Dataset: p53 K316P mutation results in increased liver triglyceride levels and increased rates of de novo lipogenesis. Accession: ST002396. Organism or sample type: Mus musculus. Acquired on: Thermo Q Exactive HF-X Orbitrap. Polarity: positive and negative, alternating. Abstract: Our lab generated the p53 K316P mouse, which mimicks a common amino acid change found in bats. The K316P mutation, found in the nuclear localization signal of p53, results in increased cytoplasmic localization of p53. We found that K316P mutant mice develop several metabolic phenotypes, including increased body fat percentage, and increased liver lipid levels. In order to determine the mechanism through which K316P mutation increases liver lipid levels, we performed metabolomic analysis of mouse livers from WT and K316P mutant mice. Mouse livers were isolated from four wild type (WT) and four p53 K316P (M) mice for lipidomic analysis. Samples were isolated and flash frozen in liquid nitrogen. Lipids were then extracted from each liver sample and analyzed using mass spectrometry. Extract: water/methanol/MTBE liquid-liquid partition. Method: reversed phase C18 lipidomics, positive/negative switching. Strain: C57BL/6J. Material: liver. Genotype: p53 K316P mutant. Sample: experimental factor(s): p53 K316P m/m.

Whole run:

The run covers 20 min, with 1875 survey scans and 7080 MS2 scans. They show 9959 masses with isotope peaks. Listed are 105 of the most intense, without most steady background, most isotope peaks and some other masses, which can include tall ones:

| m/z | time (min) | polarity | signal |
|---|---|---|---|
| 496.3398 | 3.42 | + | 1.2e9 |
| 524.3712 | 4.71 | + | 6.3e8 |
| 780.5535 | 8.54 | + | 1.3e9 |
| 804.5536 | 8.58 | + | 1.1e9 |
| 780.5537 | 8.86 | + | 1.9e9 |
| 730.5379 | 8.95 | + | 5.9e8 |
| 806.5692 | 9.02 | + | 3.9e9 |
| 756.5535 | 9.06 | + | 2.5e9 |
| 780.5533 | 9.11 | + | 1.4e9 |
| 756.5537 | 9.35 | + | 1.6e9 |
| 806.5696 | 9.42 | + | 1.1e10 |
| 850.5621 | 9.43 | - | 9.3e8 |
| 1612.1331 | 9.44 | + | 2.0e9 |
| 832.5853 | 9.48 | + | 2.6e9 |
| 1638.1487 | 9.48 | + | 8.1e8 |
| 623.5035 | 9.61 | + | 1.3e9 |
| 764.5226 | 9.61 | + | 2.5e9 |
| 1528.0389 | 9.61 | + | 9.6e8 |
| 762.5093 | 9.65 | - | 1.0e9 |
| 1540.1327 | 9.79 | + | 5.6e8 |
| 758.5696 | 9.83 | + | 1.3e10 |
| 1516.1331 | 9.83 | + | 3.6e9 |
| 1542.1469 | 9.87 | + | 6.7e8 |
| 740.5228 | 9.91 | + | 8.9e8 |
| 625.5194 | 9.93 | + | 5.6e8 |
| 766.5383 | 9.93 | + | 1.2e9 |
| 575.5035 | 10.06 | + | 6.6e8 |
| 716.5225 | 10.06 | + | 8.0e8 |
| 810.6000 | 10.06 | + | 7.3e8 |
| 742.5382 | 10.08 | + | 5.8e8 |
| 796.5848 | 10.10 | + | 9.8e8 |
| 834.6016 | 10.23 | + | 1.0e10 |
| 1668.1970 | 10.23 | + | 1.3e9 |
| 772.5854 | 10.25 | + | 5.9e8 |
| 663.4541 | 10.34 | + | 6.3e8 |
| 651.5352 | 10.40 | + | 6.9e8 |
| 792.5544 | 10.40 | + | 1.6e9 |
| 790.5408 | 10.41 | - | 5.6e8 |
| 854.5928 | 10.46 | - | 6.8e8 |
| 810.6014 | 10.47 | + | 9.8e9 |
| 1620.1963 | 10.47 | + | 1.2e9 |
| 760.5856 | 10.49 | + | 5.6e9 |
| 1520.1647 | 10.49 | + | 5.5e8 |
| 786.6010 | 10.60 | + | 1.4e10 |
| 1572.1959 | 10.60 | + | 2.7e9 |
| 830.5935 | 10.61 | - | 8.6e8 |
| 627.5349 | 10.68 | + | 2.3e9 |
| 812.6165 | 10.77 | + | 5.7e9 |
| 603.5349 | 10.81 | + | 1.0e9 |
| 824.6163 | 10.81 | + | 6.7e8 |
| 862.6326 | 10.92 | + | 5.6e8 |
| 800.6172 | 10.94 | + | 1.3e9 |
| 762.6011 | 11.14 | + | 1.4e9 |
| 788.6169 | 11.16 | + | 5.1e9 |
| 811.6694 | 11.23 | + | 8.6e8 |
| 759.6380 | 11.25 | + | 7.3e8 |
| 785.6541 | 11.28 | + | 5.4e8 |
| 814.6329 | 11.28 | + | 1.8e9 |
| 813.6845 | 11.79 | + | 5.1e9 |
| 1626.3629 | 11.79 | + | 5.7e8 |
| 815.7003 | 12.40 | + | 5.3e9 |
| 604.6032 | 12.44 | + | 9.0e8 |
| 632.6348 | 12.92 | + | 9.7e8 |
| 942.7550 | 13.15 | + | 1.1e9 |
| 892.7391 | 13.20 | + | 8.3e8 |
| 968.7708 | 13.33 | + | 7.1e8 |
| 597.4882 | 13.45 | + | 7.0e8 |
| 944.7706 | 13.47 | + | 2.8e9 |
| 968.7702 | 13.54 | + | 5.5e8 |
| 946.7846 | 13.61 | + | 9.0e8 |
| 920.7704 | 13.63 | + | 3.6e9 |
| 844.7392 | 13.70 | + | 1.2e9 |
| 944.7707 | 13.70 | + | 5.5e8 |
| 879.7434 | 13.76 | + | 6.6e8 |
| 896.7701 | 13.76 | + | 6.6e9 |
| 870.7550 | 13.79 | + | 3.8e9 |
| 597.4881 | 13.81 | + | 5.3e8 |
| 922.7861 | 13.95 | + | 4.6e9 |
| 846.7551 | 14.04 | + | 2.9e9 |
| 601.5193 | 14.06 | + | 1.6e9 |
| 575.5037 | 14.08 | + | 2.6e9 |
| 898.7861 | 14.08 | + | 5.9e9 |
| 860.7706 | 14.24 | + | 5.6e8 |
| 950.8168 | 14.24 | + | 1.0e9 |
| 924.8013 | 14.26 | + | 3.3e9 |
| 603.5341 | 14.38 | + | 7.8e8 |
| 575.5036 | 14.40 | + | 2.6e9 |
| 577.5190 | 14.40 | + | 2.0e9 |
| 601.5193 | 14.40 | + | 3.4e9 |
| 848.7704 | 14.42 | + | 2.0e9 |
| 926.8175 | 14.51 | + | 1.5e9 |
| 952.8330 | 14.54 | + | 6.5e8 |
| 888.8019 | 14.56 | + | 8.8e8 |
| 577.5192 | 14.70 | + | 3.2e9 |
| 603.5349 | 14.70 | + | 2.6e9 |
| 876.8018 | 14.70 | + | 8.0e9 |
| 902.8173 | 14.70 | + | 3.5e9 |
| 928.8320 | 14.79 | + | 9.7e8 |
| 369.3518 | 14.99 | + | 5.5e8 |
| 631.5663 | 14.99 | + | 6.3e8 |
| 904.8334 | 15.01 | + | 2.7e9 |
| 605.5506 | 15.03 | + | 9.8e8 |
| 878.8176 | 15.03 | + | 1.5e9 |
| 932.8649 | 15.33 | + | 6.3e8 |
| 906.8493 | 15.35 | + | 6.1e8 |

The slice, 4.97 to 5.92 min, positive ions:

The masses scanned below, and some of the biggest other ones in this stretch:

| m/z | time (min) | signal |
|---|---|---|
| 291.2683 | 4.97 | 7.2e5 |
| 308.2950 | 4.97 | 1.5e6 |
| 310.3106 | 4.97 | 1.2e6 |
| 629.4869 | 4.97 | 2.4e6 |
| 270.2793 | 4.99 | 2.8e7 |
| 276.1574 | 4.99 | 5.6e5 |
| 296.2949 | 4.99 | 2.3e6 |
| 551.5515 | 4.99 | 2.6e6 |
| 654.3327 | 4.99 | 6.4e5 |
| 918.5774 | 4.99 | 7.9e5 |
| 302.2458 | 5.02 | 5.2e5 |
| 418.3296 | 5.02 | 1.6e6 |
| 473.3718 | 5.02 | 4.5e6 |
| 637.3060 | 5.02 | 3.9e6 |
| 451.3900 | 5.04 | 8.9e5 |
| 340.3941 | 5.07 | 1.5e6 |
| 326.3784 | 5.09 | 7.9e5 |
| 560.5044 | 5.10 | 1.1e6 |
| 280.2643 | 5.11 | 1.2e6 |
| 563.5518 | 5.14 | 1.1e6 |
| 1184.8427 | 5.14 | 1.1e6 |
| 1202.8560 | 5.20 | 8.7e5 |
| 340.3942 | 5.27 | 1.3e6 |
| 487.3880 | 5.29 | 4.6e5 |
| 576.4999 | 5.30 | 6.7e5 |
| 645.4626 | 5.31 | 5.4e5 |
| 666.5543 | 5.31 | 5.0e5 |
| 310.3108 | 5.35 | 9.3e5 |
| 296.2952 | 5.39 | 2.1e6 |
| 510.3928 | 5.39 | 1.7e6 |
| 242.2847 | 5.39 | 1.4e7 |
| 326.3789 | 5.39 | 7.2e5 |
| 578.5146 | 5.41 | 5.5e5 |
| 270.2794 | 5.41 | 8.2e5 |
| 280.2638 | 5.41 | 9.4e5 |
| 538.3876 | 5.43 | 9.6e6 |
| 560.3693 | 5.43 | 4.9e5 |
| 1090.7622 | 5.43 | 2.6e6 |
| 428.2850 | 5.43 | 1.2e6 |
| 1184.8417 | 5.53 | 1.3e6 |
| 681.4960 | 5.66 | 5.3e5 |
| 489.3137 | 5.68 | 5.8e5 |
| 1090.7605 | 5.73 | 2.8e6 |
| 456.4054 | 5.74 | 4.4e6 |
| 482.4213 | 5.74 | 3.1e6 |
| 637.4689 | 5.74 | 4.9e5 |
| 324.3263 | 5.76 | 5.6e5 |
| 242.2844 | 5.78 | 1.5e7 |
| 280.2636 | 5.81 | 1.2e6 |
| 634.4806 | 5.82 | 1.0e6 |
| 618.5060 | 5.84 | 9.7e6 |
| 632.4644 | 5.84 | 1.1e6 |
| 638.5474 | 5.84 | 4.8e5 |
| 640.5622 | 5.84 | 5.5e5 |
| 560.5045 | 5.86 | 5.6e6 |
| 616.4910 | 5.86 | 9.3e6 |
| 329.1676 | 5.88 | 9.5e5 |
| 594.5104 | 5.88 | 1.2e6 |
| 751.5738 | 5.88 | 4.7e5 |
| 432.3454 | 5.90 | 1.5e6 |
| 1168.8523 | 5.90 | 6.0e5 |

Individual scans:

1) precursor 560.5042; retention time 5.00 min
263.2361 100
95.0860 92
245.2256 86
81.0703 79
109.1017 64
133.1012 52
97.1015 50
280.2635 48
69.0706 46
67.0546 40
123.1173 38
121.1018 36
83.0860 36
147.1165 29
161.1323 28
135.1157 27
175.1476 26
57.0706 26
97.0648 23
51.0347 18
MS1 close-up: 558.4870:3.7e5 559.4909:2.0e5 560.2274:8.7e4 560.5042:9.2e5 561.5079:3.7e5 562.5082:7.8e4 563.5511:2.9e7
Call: The ion is C36H66NO3+. (p = 0.94).
Fragment ions: 280.2635: C18H34NO+ | 161.1323: C12H17+ | 147.1165: C11H15+ | 133.1012: C10H13+ | 123.1173: C9H15+ | 121.1018: C9H13+ | 109.1017: C8H13+ | 97.1015: C7H13+ | 97.0648: C6H9O+ | 95.0860: C7H11+ | 83.0860: C6H11+ | 81.0703: C6H9+ | 69.0706: C5H9+ | 67.0546: C5H7+ | 57.0706: C4H9+

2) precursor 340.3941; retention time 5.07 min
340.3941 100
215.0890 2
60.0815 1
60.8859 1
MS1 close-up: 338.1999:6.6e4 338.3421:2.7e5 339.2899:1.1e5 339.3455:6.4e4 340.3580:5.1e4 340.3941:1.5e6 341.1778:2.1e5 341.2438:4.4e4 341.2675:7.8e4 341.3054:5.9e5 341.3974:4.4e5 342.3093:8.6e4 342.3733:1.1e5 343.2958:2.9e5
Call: Tentative composition C23H50N+. A better scan would help confirm this.

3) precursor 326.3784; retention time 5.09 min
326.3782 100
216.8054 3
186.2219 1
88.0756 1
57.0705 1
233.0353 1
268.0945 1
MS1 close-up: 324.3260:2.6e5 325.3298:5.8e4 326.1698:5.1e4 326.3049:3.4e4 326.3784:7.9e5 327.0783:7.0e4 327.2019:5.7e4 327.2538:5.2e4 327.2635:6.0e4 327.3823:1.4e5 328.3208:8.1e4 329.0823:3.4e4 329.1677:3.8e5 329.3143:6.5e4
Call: The ion is C22H48N+.

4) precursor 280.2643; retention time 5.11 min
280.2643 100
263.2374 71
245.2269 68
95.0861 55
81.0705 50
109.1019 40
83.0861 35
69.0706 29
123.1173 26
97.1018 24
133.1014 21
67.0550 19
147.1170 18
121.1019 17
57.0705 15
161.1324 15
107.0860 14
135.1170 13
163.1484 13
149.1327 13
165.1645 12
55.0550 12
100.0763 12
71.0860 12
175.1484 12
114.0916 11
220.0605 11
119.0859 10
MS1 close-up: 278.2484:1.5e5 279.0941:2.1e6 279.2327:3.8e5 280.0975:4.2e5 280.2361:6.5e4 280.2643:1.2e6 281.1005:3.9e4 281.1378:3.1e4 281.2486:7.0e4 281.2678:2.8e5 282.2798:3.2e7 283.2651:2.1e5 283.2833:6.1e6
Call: The ion is C18H34NO+. (p = 1.00). Likely class: Fatty Acyls.
Fragment ions: 280.2643: C18H34NO+ precursor | 263.2374: C18H31O+ | 245.2269: C18H29+ | 165.1645: C12H21+ | 163.1484: C12H19+ | 149.1327: C11H17+ | 147.1170: C11H15+ | 135.1170: C10H15+ | 133.1014: C10H13+ | 123.1173: C9H15+ | 121.1019: C9H13+ | 119.0859: C9H11+ | 114.0916: C6H12NO+ | 109.1019: C8H13+ | 107.0860: C8H11+ | 100.0763: C5H10NO+ | 97.1018: C7H13+ | 95.0861: C7H11+ | 83.0861: C6H11+ | 81.0705: C6H9+ | 71.0860: C5H11+ | 69.0706: C5H9+ | 67.0550: C5H7+ | 57.0705: C4H9+ | 55.0550: C4H7+

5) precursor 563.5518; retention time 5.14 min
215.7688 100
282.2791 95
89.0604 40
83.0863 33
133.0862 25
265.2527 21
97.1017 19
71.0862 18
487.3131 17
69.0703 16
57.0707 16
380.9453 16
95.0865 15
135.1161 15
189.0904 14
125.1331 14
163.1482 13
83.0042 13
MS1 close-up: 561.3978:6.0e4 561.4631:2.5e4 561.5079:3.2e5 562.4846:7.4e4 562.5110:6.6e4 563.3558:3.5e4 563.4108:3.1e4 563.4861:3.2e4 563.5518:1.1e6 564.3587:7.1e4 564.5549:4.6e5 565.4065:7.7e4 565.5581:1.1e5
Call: Tentative composition C36H71N2O2+. (p = 0.52).
Fragment ions: 282.2791: C18H36NO+ | 265.2527: C18H33O+ | 163.1482: C12H19+ | 125.1331: C9H17+ | 97.1017: C7H13+ | 95.0865: C7H11+ | 83.0863: C6H11+ | 71.0862: C5H11+ | 69.0703: C5H9+ | 57.0707: C4H9+

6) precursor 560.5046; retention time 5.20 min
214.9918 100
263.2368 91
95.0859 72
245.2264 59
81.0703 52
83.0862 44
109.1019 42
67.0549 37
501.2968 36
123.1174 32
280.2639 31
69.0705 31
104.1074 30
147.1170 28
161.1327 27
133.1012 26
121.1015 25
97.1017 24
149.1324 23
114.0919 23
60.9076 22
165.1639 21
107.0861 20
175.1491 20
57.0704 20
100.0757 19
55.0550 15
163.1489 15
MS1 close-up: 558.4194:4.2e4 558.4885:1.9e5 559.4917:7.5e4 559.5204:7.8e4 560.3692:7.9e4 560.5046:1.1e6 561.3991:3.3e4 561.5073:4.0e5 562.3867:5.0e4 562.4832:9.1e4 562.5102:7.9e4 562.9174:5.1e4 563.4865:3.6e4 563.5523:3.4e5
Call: The ion is C36H66NO3+. (p = 0.94).
Fragment ions: 280.2639: C18H34NO+ | 263.2368: C18H31O+ | 245.2264: C18H29+ | 175.1491: C13H19+ | 165.1639: C12H21+ | 163.1489: C12H19+ | 161.1327: C12H17+ | 149.1324: C11H17+ | 147.1170: C11H15+ | 133.1012: C10H13+ | 123.1174: C9H15+ | 121.1015: C9H13+ | 114.0919: C6H12NO+ | 109.1019: C8H13+ | 107.0861: C8H11+ | 104.1074: C5H14NO+ | 100.0757: C5H10NO+ | 97.1017: C7H13+ | 95.0859: C7H11+ | 83.0862: C6H11+ | 81.0703: C6H9+ | 69.0705: C5H9+ | 67.0549: C5H7+ | 57.0704: C4H9+ | 55.0550: C4H7+

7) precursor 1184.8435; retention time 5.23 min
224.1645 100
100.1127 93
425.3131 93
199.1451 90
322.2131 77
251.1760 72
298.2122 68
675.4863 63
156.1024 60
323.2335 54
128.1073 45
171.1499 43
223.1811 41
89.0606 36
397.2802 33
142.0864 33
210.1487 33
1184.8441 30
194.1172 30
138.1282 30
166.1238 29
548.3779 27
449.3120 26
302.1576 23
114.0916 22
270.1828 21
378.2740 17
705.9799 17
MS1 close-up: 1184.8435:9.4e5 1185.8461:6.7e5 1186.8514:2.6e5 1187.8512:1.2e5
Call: [M+H]+ of C62H109N11O11; a weak lead is CC=CCC(C)C=C1C(=O)NC(CC)C(=O)N(C)CC(=O)N(C)C(CC(C)C)C(=O)NC(C(C)C)C(=O)N(C)C(CC(C)C)C(=O)NC(C)C(=O)NC(C)C(=O)N(C)C(CC(C)C)C(=O)N(C)C(CC(C)C)C(=O)N(C)C(C(C)C)C(=O)N1C or something close to it. (p = 0.52).
Fragment ions: 1184.8441: C62H110N11O11+ precursor | 323.2335: C18H31N2O3+ | 322.2131: C17H28N3O3+ | 270.1828: C13H24N3O3+ | 251.1760: C14H23N2O2+ | 224.1645: C13H22NO2+ | 223.1811: C13H23N2O+ | 210.1487: C12H20NO2+ | 199.1451: C10H19N2O2+ | 194.1172: C9H14N4O+• | 171.1499: C9H19N2O+ | 166.1238: C10H16NO+ | 156.1024: C8H14NO2+ | 142.0864: C7H12NO2+ | 138.1282: C9H16N+ | 128.1073: C7H14NO+ | 114.0916: C6H12NO+ | 100.1127: C6H14N+
Candidates, with the chance of each: CC=CCC(C)C=C1C(=O)NC(CC)C(=O)N(C)CC(=O)N(C)C(CC(C)C)C(=O)NC(C(C)C)C(=O)N(C)C(CC(C)C)C(=O)NC(C)C(=O)NC(C)C(=O)N(C)C(CC(C)C)C(=O)N(C)C(CC(C)C)C(=O)N(C)C(C(C)C)C(=O)N1C as [M+H]+: 0.21 | CC=CCC(C)C1CC(C)C2C(=O)N(C)C1C(=O)NC(CC)C(=O)N(C)CC(=O)N(C)C(CC(C)C)C(=O)NC(C(C)C)C(=O)N(C)C(CC(C)C)C(=O)NC(C)C(=O)NC(C)C(=O)N(C)C(CC(C)C)C(=O)N(C)C(CC(C)C)C(=O)N2C as [M+H]+: 0.05 | Isocyclosporin A, CC=CCC(C)C1OC(=O)C(C(C)C)N(C)C(=O)C(CC(C)C)N(C)C(=O)C(CC(C)C)N(C)C(=O)C(C)NC(=O)C(C)NC(=O)C(CC(C)C)N(C)C(=O)C(C(C)C)NC(=O)C(CC(C)C)N(C)C(=O)CN(C)C(=O)C(CC)NC(=O)C1NC as [M+H-H2O]+: 0.03 | other: 0.71

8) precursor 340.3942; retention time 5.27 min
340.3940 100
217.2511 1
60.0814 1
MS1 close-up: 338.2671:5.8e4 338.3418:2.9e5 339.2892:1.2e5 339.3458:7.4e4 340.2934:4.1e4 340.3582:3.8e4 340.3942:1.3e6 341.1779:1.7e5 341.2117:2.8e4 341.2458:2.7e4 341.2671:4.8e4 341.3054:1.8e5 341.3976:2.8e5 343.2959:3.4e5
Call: Tentative composition C23H50N+. A better scan would help confirm this.

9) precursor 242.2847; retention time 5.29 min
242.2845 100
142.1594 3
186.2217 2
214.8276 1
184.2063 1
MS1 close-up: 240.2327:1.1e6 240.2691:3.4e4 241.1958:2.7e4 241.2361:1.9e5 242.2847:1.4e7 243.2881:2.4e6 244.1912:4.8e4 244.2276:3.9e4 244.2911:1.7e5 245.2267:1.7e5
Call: [M]+ of C16H36N; a weak lead is Tetrabutylammonium, CCCC[N+](CCCC)(CCCC)CCCC or something close to it. (p = 0.60). Likely class: Organonitrogen compounds.
Fragment ions: 242.2845: C16H36N+ precursor | 186.2217: C12H28N+ | 184.2063: C12H26N+ | 142.1594: C9H20N+
Candidates for C16H36N [M]+, with the chance of each: Tetrabutylammonium, CCCC[N+](CCCC)(CCCC)CCCC: 0.29 | other: 0.71

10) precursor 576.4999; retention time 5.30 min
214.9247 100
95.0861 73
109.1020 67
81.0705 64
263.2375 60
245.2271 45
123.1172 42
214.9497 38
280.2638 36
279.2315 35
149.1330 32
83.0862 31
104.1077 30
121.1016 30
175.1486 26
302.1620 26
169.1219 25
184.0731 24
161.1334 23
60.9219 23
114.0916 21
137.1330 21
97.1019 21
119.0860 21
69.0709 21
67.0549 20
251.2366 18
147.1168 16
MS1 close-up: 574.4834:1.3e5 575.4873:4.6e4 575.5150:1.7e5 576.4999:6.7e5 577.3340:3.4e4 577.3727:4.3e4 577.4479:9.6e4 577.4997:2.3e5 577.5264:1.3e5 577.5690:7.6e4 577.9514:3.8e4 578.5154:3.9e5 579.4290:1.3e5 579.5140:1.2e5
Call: Tentative composition C36H66NO4+. (p = 0.56).
Fragment ions: 280.2638: C18H34NO+ | 263.2375: C18H31O+ | 245.2271: C18H29+ | 175.1486: C13H19+ | 161.1334: C12H17+ | 149.1330: C11H17+ | 147.1168: C11H15+ | 137.1330: C10H17+ | 123.1172: C9H15+ | 121.1016: C9H13+ | 119.0860: C9H11+ | 109.1020: C8H13+ | 97.1019: C7H13+ | 95.0861: C7H11+ | 83.0862: C6H11+ | 81.0705: C6H9+ | 69.0709: C5H9+ | 67.0549: C5H7+

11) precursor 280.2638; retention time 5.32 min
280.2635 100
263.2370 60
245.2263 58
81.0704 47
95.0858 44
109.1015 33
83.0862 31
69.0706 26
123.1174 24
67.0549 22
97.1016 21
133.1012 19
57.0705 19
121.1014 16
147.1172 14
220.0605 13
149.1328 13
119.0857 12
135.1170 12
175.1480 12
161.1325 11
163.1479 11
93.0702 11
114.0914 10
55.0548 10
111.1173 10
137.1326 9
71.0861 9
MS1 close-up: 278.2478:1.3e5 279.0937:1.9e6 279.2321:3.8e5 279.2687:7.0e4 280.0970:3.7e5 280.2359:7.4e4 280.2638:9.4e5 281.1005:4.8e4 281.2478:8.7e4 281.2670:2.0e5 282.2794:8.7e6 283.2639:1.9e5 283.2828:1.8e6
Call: The ion is C18H34NO+. (p = 1.00). Likely class: Fatty Acyls.
Fragment ions: 280.2635: C18H34NO+ precursor | 263.2370: C18H31O+ | 245.2263: C18H29+ | 163.1479: C12H19+ | 149.1328: C11H17+ | 147.1172: C11H15+ | 137.1326: C10H17+ | 135.1170: C10H15+ | 133.1012: C10H13+ | 123.1174: C9H15+ | 121.1014: C9H13+ | 119.0857: C9H11+ | 114.0914: C6H12NO+ | 111.1173: C8H15+ | 109.1015: C8H13+ | 97.1016: C7H13+ | 95.0858: C7H11+ | 93.0702: C7H9+ | 83.0862: C6H11+ | 81.0704: C6H9+ | 71.0861: C5H11+ | 69.0706: C5H9+ | 67.0549: C5H7+ | 57.0705: C4H9+ | 55.0548: C4H7+

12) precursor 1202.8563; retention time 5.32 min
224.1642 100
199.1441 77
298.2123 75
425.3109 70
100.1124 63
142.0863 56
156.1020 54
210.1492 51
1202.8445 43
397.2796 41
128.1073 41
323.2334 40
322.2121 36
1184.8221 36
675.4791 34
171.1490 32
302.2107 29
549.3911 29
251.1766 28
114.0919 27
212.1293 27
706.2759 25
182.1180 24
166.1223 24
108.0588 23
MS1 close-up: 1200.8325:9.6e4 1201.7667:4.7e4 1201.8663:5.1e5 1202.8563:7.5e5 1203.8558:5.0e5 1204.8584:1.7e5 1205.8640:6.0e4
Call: Likely formula C62H111N11O12 ([M+H]+, ion C62H112N11O12+). (p = 0.93). Likely class: Peptidomimetics. A better scan would help confirm this.
Fragment ions: 1202.8445: C62H112N11O12+ precursor | 1184.8221: C62H108N10O12+• | 323.2334: C18H31N2O3+ | 322.2121: C13H24N9O+ | 302.2107: C15H24N7+ | 251.1766: C14H23N2O2+ | 224.1642: C11H20N4O+• | 212.1293: C11H18NO3+ | 210.1492: C12H20NO2+ | 199.1441: C10H19N2O2+ | 182.1180: C10H16NO2+ | 171.1490: C9H19N2O+ | 166.1223: C10H16NO+ | 156.1020: C8H14NO2+ | 142.0863: C7H12NO2+ | 128.1073: C7H14NO+ | 114.0919: C6H12NO+ | 100.1124: C6H14N+

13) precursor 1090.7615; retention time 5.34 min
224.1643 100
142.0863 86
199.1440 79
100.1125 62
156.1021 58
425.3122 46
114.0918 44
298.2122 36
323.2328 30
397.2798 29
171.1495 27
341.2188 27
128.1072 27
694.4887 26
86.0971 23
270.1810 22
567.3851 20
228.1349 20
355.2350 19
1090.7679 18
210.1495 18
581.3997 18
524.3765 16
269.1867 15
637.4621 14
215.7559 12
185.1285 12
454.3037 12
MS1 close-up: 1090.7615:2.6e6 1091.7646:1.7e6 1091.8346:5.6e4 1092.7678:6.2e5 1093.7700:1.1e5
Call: Likely formula C55H99N11O11 ([M+H]+, ion C55H100N11O11+). (p = 0.78).
Fragment ions: 1090.7679: C55H100N11O11+ precursor | 269.1867: C14H25N2O3+ | 228.1349: C10H18N3O3+ | 210.1495: C12H20NO2+ | 199.1440: C10H19N2O2+ | 185.1285: C9H17N2O2+ | 171.1495: C9H19N2O+ | 156.1021: C8H14NO2+ | 142.0863: C7H12NO2+ | 128.1072: C7H14NO+ | 114.0918: C6H12NO+ | 100.1125: C6H14N+ | 86.0971: C5H12N+
Candidates for C55H99N11O11 [M+H]+, with the chance of each: CCC1NC(=O)CN(C)C(=O)C(C(C)C)N(C)C(=O)C(CC(C)C)N(C)C(=O)C(CC(C)C)N(C)C(=O)C(C)NC(=O)C(C)NC(=O)C(CC(C)C)N(C)C(=O)C(C(C)C)NC(=O)C(CC(C)C)N(C)C(=O)CN(C)C1=O: 0.17 | other: 0.83

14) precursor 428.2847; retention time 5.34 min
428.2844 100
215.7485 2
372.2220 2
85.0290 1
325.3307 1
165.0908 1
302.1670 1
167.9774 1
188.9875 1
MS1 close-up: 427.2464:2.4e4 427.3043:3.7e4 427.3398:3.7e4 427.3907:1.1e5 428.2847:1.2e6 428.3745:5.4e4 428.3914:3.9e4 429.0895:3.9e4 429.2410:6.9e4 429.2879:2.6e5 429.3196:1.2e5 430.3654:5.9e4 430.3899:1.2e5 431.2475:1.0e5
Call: Precursor loses C4H8 to 372.2220. Low-mass fragments fit 85.0290 C4H5O2+.

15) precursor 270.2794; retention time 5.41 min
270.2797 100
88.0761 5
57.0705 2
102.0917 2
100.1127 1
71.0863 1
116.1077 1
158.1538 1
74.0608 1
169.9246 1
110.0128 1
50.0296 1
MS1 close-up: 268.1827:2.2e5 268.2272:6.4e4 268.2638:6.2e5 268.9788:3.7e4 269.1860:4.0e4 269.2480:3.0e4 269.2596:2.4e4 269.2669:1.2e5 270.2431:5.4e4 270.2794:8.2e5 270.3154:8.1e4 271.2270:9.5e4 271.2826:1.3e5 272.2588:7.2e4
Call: [M+H]+ of C17H35NO; a weak lead is Heptadecanamide, CCCCCCCCCCCCCCCCC(N)=O or something close to it. (p = 0.56). Likely class: Fatty Acyls.
Fragment ions: 270.2797: C17H36NO+ precursor | 158.1538: C9H20NO+ | 116.1077: C6H14NO+ | 102.0917: C5H12NO+ | 100.1127: C6H14N+ | 88.0761: C4H10NO+ | 74.0608: C3H8NO+ | 71.0863: C5H11+ | 57.0705: C4H9+

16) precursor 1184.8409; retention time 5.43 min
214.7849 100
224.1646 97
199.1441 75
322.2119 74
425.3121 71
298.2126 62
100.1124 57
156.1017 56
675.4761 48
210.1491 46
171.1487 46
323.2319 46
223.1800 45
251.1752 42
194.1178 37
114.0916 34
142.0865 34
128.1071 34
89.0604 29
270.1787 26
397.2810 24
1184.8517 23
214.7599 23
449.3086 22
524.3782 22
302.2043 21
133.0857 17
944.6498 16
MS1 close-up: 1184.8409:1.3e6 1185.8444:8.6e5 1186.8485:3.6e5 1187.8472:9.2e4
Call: The ion is C62H110N11O11+. (p = 0.92).
Fragment ions: 1184.8517: C62H110N11O11+ precursor | 323.2319: C14H27N8O+ | 322.2119: C13H24N9O+ | 302.2043: C23H26+• | 224.1646: C13H22NO2+ | 223.1800: C11H21N5+• | 210.1491: C12H20NO2+ | 199.1441: C10H19N2O2+ | 194.1178: C11H16NO2+ | 156.1017: C8H14NO2+ | 142.0865: C7H12NO2+ | 128.1071: C7H14NO+ | 114.0916: C6H12NO+ | 100.1124: C6H14N+

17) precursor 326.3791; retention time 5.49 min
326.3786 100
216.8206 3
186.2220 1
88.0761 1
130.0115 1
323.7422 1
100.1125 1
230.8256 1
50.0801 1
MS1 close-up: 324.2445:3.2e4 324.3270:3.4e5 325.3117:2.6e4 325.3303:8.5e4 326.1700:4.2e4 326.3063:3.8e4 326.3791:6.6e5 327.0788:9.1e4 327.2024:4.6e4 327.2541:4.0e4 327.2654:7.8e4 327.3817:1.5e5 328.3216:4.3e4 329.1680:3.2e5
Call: Tentative composition C22H48N+.

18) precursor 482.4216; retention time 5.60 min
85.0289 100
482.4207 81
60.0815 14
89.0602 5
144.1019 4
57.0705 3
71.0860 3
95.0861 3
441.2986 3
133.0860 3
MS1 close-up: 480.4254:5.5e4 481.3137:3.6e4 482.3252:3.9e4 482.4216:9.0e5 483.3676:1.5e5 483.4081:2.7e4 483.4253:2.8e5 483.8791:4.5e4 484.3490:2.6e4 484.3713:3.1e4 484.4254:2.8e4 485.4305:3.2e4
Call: Tentative composition C29H56NO4+. (p = 0.65).
Fragment ions: 482.4207: C29H56NO4+ precursor | 85.0289: C4H5O2+ | 60.0815: C3H10N+

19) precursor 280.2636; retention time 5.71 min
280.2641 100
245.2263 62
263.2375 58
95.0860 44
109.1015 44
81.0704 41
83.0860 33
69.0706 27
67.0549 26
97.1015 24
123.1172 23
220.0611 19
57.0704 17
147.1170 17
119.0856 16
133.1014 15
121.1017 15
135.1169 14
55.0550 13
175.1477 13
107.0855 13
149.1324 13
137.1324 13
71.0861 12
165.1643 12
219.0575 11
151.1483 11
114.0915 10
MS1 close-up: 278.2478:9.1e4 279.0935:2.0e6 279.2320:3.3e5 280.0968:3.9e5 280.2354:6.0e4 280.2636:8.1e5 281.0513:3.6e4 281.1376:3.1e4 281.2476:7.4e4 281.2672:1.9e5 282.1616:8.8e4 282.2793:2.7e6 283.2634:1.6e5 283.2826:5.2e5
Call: The ion is C18H34NO+. (p = 1.00). Likely class: Fatty Acyls.
Fragment ions: 280.2641: C18H34NO+ precursor | 263.2375: C18H31O+ | 245.2263: C18H29+ | 165.1643: C12H21+ | 151.1483: C11H19+ | 149.1324: C11H17+ | 147.1170: C11H15+ | 137.1324: C10H17+ | 135.1169: C10H15+ | 133.1014: C10H13+ | 123.1172: C9H15+ | 121.1017: C9H13+ | 119.0856: C9H11+ | 114.0915: C6H12NO+ | 109.1015: C8H13+ | 107.0855: C8H11+ | 97.1015: C7H13+ | 95.0860: C7H11+ | 83.0860: C6H11+ | 81.0704: C6H9+ | 71.0861: C5H11+ | 69.0706: C5H9+ | 67.0549: C5H7+ | 57.0704: C4H9+ | 55.0550: C4H7+

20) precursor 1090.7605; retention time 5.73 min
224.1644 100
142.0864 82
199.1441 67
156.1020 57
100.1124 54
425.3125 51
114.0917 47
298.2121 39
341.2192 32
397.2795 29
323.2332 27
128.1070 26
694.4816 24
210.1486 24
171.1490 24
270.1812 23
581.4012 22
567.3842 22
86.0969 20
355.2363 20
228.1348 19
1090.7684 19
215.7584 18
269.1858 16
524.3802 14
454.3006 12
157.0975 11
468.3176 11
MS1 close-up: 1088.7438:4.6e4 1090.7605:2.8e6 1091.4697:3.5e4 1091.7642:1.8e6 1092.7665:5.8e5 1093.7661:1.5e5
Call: Likely formula C55H99N11O11 ([M+H]+, ion C55H100N11O11+). (p = 0.78).
Fragment ions: 1090.7684: C55H100N11O11+ precursor | 323.2332: C18H31N2O3+ | 228.1348: C10H18N3O3+ | 224.1644: C13H22NO2+ | 210.1486: C10H18N4O+• | 199.1441: C10H19N2O2+ | 171.1490: C9H19N2O+ | 157.0975: C7H13N2O2+ | 156.1020: C8H14NO2+ | 142.0864: C7H12NO2+ | 128.1070: C7H14NO+ | 114.0917: C6H12NO+ | 100.1124: C6H14N+ | 86.0969: C5H12N+
Candidates for C55H99N11O11 [M+H]+, with the chance of each: CCC1NC(=O)CN(C)C(=O)C(C(C)C)N(C)C(=O)C(CC(C)C)N(C)C(=O)C(CC(C)C)N(C)C(=O)C(C)NC(=O)C(C)NC(=O)C(CC(C)C)N(C)C(=O)C(C(C)C)NC(=O)C(CC(C)C)N(C)C(=O)CN(C)C1=O: 0.17 | other: 0.83

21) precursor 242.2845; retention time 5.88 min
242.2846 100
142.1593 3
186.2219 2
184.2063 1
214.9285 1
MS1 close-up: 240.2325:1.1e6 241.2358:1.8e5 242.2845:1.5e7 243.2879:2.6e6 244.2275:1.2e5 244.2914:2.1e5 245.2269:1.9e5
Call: Likely Tetrabutylammonium, CCCC[N+](CCCC)(CCCC)CCCC or a close isomer (C16H36N, [M]+). (p = 0.77). Likely class: Organonitrogen compounds.
Fragment ions: 242.2846: C16H36N+ precursor | 186.2219: C12H28N+ | 184.2063: C12H26N+ | 142.1593: C9H20N+
Candidates for C16H36N [M]+, with the chance of each: Tetrabutylammonium, CCCC[N+](CCCC)(CCCC)CCCC: 0.39 | other: 0.61

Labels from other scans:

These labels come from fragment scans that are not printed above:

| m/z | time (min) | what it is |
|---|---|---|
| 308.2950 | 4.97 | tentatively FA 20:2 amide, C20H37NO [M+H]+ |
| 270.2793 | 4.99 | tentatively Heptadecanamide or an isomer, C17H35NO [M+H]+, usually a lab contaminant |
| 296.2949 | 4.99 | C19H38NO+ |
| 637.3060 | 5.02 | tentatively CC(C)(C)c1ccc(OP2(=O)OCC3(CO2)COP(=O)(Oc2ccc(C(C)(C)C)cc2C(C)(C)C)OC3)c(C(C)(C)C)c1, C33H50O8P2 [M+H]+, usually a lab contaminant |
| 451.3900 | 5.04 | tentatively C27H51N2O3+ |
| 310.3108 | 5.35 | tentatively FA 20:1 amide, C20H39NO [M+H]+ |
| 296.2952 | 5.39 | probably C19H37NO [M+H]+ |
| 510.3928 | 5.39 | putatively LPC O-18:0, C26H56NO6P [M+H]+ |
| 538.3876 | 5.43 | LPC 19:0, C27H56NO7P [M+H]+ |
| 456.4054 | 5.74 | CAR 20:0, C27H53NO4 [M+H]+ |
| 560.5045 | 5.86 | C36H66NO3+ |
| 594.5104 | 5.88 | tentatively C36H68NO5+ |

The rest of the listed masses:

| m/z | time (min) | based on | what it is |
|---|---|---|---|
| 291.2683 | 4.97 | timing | probably [M+H-NH3]+ of the molecule that gives 308.2950 (tentatively FA 20:2 amide) |
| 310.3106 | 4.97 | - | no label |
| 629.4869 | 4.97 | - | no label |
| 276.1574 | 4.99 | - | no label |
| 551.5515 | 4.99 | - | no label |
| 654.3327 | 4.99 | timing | probably [M+NH4]+ of the molecule that gives 637.3060 (C33H50O8P2), usually a lab contaminant |
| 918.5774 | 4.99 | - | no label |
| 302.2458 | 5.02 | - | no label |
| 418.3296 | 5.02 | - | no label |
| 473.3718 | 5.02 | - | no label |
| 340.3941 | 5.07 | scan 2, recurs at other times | tentatively C23H50N+ (perhaps background, or a peak's tail) |
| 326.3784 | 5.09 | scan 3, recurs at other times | probably C22H48N+ (perhaps background, or a peak's tail) |
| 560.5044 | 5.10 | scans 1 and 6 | C36H66NO3+ |
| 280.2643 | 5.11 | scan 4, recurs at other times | C18H34NO+ (perhaps background, or a peak's tail) |
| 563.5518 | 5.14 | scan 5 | tentatively C36H71N2O2+ |
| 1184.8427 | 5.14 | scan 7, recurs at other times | tentatively CC=CCC(C)C=C1C(=O)NC(CC)C(=O)N(C)CC(=O)N(C)C(CC(C)C)C(=O)NC(C(C)C)C(=O)N(C)C(CC(C)C)C(=O)NC(C)C(=O)NC(C)C(=O)N(C)C(CC(C)C)C(=O)N(C)C(CC(C)C)C(=O)N(C)C(C(C)C)C(=O)N1C or an isomer, C62H109N11O11 [M+H]+ (perhaps background, or a peak's tail) |
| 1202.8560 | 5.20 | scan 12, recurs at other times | probably C62H111N11O12 [M+H]+ (perhaps background, or a peak's tail) |
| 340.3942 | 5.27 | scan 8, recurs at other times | tentatively C23H50N+ (perhaps background, or a peak's tail) |
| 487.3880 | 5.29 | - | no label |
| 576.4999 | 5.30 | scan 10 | tentatively C36H66NO4+ |
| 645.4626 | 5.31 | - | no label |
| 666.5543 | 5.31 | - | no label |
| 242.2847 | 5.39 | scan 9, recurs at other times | tentatively Tetrabutylammonium or an isomer, C16H36N [M]+, usually a lab contaminant (perhaps background, or a peak's tail) |
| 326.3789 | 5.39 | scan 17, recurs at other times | tentatively C22H48N+ (perhaps background, or a peak's tail) |
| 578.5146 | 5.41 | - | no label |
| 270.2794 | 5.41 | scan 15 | tentatively Heptadecanamide or an isomer, C17H35NO [M+H]+, usually a lab contaminant |
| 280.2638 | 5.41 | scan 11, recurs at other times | C18H34NO+ (perhaps background, or a peak's tail) |
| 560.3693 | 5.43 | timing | probably [M+Na]+ of the molecule that gives 538.3876 (LPC 19:0) |
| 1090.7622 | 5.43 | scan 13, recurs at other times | probably C55H99N11O11 [M+H]+ (perhaps background, or a peak's tail) |
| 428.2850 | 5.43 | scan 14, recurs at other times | no label (perhaps background, or a peak's tail) |
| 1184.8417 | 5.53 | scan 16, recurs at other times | C62H110N11O11+ (perhaps background, or a peak's tail) |
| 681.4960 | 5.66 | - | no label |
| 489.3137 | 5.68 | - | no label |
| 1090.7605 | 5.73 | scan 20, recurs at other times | probably C55H99N11O11 [M+H]+ (perhaps background, or a peak's tail) |
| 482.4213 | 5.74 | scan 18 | tentatively C29H56NO4+ |
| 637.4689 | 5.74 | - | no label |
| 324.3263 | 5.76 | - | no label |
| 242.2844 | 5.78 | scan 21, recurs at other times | likely Tetrabutylammonium or an isomer, C16H36N [M]+, usually a lab contaminant (perhaps background, or a peak's tail) |
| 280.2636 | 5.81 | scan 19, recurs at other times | C18H34NO+ (perhaps background, or a peak's tail) |
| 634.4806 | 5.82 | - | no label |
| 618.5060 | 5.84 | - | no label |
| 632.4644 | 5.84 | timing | probably [M+K]+ of the molecule that gives 594.5104 (tentatively C36H67NO5) |
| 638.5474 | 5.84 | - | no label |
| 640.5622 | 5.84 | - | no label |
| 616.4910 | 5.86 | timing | probably [M+Na]+ of the molecule that gives 594.5104 (tentatively C36H67NO5) |
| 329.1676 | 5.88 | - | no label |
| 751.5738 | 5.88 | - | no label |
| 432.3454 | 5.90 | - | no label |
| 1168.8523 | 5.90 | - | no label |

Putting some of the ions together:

- At 4.97 min, 2 masses probably come from one molecule, tentatively FA 20:2 amide (C20H37NO): 308.2950 [M+H]+ and 291.2683 [M+H-NH3]+.
- At 5.02 min, 2 masses probably come from one molecule, tentatively CC(C)(C)c1ccc(OP2(=O)OCC3(CO2)COP(=O)(Oc2ccc(C(C)(C)C)cc2C(C)(C)C)OC3)c(C(C)(C)C)c1 (C33H50O8P2), usually a lab contaminant: 637.3060 [M+H]+ and 654.3327 [M+NH4]+.
- At 5.43 min, 2 masses probably come from one molecule, LPC 19:0 (C27H56NO7P): 538.3876 [M+H]+ and 560.3693 [M+Na]+.
- At 5.88 min, 3 masses probably come from one molecule, C36H67NO5: 594.5104 [M+H]+, 616.4910 [M+Na]+ and 632.4644 [M+K]+.